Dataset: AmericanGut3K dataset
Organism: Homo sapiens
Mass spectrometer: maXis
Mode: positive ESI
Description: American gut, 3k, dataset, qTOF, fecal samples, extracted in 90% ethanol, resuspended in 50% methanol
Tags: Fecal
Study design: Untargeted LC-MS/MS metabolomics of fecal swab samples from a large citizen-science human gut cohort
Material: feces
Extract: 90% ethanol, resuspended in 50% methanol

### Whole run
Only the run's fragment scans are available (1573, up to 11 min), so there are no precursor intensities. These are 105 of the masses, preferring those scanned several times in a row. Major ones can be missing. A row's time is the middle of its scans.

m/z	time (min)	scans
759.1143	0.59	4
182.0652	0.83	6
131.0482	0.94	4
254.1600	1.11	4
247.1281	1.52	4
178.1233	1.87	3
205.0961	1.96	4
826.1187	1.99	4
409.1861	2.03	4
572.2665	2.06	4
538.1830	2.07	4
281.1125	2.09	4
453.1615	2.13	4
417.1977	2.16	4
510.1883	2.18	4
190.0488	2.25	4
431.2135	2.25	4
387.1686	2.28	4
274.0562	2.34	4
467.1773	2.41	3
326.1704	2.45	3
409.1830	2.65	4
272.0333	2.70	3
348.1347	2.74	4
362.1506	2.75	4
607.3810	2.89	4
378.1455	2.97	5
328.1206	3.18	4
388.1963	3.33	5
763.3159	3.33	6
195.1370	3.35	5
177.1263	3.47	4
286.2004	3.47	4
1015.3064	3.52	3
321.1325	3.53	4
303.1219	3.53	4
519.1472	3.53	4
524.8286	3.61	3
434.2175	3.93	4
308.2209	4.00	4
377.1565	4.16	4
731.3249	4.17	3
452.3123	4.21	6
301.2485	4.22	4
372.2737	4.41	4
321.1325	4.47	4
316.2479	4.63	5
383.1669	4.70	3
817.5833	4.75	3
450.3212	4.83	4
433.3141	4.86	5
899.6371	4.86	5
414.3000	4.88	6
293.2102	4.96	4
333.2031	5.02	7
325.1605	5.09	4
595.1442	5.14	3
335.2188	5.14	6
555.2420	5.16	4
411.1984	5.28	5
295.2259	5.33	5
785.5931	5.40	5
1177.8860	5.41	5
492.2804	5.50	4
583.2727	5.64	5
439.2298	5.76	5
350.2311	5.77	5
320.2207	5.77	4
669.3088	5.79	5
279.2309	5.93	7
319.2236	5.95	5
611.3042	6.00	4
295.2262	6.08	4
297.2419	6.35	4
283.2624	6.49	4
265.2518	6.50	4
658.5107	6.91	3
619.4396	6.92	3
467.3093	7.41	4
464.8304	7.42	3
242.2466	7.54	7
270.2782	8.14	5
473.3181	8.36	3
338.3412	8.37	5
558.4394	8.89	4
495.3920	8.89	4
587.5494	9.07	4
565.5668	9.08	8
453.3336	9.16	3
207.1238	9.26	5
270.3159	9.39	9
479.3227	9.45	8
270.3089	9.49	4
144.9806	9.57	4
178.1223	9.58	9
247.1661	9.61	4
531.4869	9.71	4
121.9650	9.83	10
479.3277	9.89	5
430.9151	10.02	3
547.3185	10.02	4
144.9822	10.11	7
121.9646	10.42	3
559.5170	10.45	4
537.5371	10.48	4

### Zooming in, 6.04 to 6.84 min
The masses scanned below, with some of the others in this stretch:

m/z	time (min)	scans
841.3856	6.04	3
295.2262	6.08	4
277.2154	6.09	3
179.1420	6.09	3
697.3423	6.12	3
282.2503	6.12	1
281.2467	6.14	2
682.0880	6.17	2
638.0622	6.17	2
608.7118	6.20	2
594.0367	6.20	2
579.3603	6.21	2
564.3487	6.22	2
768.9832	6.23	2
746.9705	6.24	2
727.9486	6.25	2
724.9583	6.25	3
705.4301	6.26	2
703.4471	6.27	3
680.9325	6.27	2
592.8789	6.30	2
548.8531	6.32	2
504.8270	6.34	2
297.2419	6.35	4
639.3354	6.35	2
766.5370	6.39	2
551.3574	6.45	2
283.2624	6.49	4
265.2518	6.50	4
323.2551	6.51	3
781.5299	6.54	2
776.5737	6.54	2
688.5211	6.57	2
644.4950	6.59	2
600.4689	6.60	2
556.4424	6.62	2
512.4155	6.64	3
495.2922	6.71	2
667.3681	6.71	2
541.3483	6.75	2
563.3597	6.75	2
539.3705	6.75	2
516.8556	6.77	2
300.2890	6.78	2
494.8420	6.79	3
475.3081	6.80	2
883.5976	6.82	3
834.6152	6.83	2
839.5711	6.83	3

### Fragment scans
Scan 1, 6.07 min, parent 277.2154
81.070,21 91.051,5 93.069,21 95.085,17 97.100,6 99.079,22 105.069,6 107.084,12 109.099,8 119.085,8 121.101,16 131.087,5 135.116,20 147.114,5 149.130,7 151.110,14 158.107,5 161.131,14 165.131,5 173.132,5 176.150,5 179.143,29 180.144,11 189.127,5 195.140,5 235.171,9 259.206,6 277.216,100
Composition C18H29O2+; not identified further.
Assigned peaks:
81.070 C6H9+
93.069 C7H9+
95.085 C7H11+
97.100 C7H13+
99.079 C6H11O+
105.069 C8H9+
107.084 C8H11+
119.085 C9H11+
121.101 C9H13+
135.116 C10H15+
158.107 C12H14+•
161.131 C12H17+
173.132 C13H17+
179.143 C12H19O+
189.127 C13H17O+
277.216 precursor

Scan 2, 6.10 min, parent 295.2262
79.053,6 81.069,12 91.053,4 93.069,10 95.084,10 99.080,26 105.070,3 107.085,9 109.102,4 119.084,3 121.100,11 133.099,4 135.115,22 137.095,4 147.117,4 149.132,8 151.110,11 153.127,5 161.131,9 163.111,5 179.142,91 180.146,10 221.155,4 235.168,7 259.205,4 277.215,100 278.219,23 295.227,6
Lipid FA 18:3;O (C18H30O3, [M+H]+), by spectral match. The places of the oxygens and of any double bond are not determined. Compound class: fatty acid.
Assigned peaks:
81.069 C6H9+
91.053 C7H7+
93.069 C7H9+
95.084 C7H11+
99.080 C6H11O+
105.070 C8H9+
107.085 C8H11+
121.100 C9H13+
135.115 C10H15+
137.095 C9H13O+
149.132 C11H17+
151.110 C10H15O+
153.127 C10H17O+
161.131 C12H17+
163.111 C11H15O+
179.142 C12H19O+
235.168 C15H23O2+
259.205 C18H27O+
277.215 C18H29O2+
295.227 precursor

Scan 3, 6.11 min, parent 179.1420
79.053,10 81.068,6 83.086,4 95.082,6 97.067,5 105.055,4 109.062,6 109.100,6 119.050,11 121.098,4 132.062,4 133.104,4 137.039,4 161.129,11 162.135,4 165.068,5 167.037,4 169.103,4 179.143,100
Tentative composition C12H19O+. May be an in-source fragment.

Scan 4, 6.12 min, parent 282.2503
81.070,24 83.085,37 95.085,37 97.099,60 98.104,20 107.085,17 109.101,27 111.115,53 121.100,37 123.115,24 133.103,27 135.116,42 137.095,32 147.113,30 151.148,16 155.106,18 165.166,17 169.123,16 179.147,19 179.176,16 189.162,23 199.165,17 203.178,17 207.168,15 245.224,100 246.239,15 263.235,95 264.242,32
Composition C18H33O2+; not identified further. The selected precursor is its M+1 isotope peak.

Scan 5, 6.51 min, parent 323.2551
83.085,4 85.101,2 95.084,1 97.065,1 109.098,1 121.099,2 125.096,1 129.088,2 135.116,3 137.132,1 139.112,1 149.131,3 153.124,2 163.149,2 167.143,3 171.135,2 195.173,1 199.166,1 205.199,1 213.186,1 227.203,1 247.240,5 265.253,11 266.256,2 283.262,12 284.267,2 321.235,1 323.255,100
Tentative composition C18H36NaO3+.
Assigned peaks:
83.085 C6H11+
85.101 C6H13+
95.084 C7H11+
97.065 C6H9O+
125.096 C8H13O+
135.116 C10H15+
137.132 C10H17+
153.124 C8H18NaO+
167.143 C11H19O+
195.173 C13H23O+
247.240 C18H31+
283.262 C18H35O2+
323.255 precursor

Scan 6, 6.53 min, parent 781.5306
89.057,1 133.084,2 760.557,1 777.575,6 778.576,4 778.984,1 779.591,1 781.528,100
Tentative composition C38H78NaO14+. Another ion of the same compound would help confirm this.

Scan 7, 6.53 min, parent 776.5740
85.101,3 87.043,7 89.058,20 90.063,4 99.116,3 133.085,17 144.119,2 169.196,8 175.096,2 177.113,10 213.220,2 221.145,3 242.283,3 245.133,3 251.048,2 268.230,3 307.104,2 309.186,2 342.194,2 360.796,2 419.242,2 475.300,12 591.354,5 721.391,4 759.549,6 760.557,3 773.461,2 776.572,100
Tentative composition C38H82NO14+. Likely class: Organooxygen compounds. A better scan would help confirm this.
Assigned peaks:
85.101 C6H13+
87.043 C4H7O2+
89.058 C4H9O2+
99.116 C7H15+
133.085 C6H13O3+
175.096 C8H15O4+
177.113 C11H15NO+•
213.220 C14H29O+
242.283 C16H36N+
342.194 C25H26O+•
419.242 C24H35O6+
591.354 C26H55O14+
776.572 precursor

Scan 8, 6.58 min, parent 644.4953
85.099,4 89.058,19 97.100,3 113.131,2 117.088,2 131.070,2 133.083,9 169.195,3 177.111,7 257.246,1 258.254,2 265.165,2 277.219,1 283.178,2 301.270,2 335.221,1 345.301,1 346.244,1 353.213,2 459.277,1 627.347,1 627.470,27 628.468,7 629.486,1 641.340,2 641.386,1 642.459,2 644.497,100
Low-mass fragments fit 169.195 C12H25+, 131.070 C6H11O3+, 97.100 C7H13+, 89.058 C4H9O2+. Possible markers: 89.058 (polyethylene glycol unit).

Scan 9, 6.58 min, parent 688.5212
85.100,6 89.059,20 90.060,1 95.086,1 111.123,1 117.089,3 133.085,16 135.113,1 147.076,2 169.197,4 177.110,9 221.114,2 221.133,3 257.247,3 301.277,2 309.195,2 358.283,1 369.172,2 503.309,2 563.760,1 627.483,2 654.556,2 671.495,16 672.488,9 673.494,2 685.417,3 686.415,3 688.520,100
Composition C34H74NO12+; not identified further. Likely class: Organooxygen compounds. A better scan would help confirm this.
Assigned peaks:
85.100 C6H13+
89.059 C4H9O2+
95.086 C7H11+
133.085 C6H13O3+
257.247 C16H33O2+
369.172 C15H29O10+
672.488 C33H70NO12+
688.520 precursor

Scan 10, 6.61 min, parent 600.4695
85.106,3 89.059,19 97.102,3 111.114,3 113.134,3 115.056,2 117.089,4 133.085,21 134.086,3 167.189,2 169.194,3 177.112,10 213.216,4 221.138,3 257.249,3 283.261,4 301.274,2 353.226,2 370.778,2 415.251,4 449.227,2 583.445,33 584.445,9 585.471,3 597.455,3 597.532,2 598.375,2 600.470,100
Low-mass fragments fit 169.194 C12H25+, 89.059 C4H9O2+. Possible markers: 89.059 (polyethylene glycol unit).

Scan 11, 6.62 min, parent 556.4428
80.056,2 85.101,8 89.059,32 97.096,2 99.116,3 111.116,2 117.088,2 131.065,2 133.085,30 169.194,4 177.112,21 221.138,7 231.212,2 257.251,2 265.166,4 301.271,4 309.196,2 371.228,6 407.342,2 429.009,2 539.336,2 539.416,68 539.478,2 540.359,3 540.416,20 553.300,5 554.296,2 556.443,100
Mass differences fit NH3 to 539.416. Low-mass fragments fit 169.194 C12H25+, 89.059 C4H9O2+, 85.101 C6H13+. Possible markers: 89.059 (polyethylene glycol unit).

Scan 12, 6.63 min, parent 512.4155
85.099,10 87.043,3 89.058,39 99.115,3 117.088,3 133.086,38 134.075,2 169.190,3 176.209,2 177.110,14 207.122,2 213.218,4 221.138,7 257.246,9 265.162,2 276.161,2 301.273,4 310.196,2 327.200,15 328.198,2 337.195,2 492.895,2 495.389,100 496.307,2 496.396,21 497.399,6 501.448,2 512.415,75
Tentative composition C26H58NO8+. A better scan would help confirm this.

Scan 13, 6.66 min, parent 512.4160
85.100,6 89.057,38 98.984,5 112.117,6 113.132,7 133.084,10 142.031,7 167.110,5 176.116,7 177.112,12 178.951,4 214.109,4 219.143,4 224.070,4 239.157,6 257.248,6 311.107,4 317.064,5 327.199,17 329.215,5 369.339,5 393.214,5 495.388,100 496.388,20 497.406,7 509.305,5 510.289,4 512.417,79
Mass differences fit NH3 to 495.388. Low-mass fragments fit 113.132 C8H17+, 85.100 C6H13+.

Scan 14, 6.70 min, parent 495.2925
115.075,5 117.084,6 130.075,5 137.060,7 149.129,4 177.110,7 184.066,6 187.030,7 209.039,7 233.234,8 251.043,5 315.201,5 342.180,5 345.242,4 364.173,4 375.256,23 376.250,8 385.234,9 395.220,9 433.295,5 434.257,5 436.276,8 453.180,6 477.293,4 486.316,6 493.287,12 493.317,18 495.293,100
Tentative composition C25H44NaO8+. A better scan would help confirm this.

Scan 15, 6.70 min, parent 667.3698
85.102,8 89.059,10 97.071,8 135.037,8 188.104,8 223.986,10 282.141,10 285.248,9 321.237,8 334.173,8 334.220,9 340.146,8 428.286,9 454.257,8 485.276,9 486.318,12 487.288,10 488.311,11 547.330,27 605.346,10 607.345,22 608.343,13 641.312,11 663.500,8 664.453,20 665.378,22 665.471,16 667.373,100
Mass differences fit C2H4O2 to 607.345. Low-mass fragments fit 89.059 C4H9O2+, 85.102 C6H13+. Possible markers: 89.059 (polyethylene glycol unit).

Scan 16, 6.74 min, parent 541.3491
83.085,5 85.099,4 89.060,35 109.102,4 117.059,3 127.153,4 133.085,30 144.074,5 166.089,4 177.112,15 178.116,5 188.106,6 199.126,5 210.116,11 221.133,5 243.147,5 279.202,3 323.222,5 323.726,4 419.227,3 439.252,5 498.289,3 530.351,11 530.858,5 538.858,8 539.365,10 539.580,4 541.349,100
Low-mass fragments fit 89.060 C4H9O2+, 83.085 C6H11+. Possible markers: 89.060 (polyethylene glycol unit).

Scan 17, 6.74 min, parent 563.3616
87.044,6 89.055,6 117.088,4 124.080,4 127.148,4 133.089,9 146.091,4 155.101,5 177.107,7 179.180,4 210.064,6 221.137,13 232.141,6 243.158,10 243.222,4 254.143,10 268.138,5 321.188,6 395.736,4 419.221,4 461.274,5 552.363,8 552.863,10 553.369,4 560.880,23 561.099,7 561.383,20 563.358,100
Low-mass fragments fit 146.091 C5H12N3O2+, 127.148 C9H19+, 87.044 C4H7O2+.

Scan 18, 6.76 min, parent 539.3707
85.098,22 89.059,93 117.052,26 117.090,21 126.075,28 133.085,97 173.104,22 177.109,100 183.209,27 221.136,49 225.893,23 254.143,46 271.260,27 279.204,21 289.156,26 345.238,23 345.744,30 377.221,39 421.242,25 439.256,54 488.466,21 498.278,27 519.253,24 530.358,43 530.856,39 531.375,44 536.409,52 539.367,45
Low-mass fragments fit 133.085 C6H13O3+, 89.059 C4H9O2+. Possible markers: 133.085 (polyethylene glycol unit), 89.059 (polyethylene glycol unit).

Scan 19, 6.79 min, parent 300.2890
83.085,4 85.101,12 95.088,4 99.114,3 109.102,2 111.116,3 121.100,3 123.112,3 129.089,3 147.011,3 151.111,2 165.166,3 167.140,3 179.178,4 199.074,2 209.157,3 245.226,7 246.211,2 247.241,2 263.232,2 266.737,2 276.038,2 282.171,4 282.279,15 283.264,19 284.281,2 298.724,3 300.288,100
Composition C18H38NO2+; not identified further.

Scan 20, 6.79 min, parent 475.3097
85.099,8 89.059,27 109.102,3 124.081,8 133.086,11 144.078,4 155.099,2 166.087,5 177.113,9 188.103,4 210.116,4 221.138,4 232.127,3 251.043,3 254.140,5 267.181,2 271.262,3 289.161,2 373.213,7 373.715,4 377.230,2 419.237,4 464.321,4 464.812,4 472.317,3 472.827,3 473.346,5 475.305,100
Low-mass fragments fit 133.086 C6H13O3+, 89.059 C4H9O2+. Possible markers: 133.086 (polyethylene glycol unit), 89.059 (polyethylene glycol unit).

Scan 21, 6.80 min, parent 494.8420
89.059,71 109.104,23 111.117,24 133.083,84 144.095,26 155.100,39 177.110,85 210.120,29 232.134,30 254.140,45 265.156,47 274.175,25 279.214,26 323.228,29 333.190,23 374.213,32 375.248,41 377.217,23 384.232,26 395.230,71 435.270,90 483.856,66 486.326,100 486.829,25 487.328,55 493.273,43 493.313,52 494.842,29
Low-mass fragments fit 111.117 C8H15+, 89.059 C4H9O2+. Possible markers: 89.059 (polyethylene glycol unit).

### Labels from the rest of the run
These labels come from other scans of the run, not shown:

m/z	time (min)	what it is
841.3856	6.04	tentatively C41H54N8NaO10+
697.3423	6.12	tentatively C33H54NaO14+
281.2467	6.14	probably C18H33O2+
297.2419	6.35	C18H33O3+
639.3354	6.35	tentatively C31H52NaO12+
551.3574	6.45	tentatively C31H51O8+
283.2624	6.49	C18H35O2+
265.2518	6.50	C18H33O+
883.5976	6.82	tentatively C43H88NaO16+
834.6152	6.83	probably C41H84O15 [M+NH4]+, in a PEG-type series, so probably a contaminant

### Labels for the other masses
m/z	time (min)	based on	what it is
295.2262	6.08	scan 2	putatively FA 18:3;O, C18H30O3 [M+H]+
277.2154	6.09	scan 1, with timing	probably [M+H-H2O]+ of the molecule that gives 295.2262 (putatively FA 18:3;O)
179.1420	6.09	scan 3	tentatively C12H19O+
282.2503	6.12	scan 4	perhaps an isotope peak of C18H33O2+
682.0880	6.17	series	likely a PEG-type polymer or detergent, in a series 44.026 Da apart in neutral mass
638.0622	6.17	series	likely a PEG-type polymer or detergent, in a series 44.026 Da apart in neutral mass
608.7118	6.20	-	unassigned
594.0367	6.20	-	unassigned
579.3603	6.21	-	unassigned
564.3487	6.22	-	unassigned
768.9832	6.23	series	likely a PEG-type polymer or detergent, in a series 44.026 Da apart in neutral mass
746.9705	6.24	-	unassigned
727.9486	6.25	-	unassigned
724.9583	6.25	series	likely a PEG-type polymer or detergent, in a series 44.026 Da apart in neutral mass
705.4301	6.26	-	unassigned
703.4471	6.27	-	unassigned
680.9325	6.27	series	likely a PEG-type polymer or detergent, in a series 44.026 Da apart in neutral mass
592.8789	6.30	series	likely a PEG-type polymer or detergent, in a series 44.026 Da apart in neutral mass
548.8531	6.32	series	likely a PEG-type polymer or detergent, in a series 44.026 Da apart in neutral mass
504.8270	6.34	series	likely a PEG-type polymer or detergent, in a series 44.026 Da apart in neutral mass
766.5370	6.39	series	likely a PEG-type polymer or detergent, in a series 44.026 Da apart in neutral mass
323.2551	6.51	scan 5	tentatively C18H36NaO3+
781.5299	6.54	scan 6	tentatively C38H78NaO14+
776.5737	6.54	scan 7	tentatively C38H82NO14+, in a PEG-type series, so probably a contaminant
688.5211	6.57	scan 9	probably C34H74NO12+, in a PEG-type series, so probably a contaminant
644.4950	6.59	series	likely a PEG-type polymer or detergent, in a series 44.026 Da apart in neutral mass
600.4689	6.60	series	likely a PEG-type polymer or detergent, in a series 44.026 Da apart in neutral mass
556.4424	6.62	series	likely a PEG-type polymer or detergent, in a series 44.026 Da apart in neutral mass
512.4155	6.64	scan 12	tentatively C26H58NO8+, in a PEG-type series, so probably a contaminant
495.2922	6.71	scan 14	tentatively C25H44NaO8+
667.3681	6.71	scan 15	unassigned
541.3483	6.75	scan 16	unassigned
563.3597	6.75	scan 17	unassigned
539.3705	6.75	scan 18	unassigned
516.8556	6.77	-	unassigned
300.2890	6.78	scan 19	probably C18H38NO2+
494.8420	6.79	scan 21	unassigned
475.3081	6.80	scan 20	unassigned
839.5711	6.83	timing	probably [M+Na]+ of the molecule that gives 834.6152 (C41H84O15), in a PEG-type series, so probably a contaminant

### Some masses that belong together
- At 6.08 min, 2 masses probably come from one molecule, putatively FA 18:3;O (C18H30O3): 295.2262 [M+H]+ and 277.2154 [M+H-H2O]+.
- At 6.83 min, 2 masses probably come from one molecule, C41H84O15, in a PEG-type series, so probably a contaminant: 834.6152 [M+NH4]+ and 839.5711 [M+Na]+.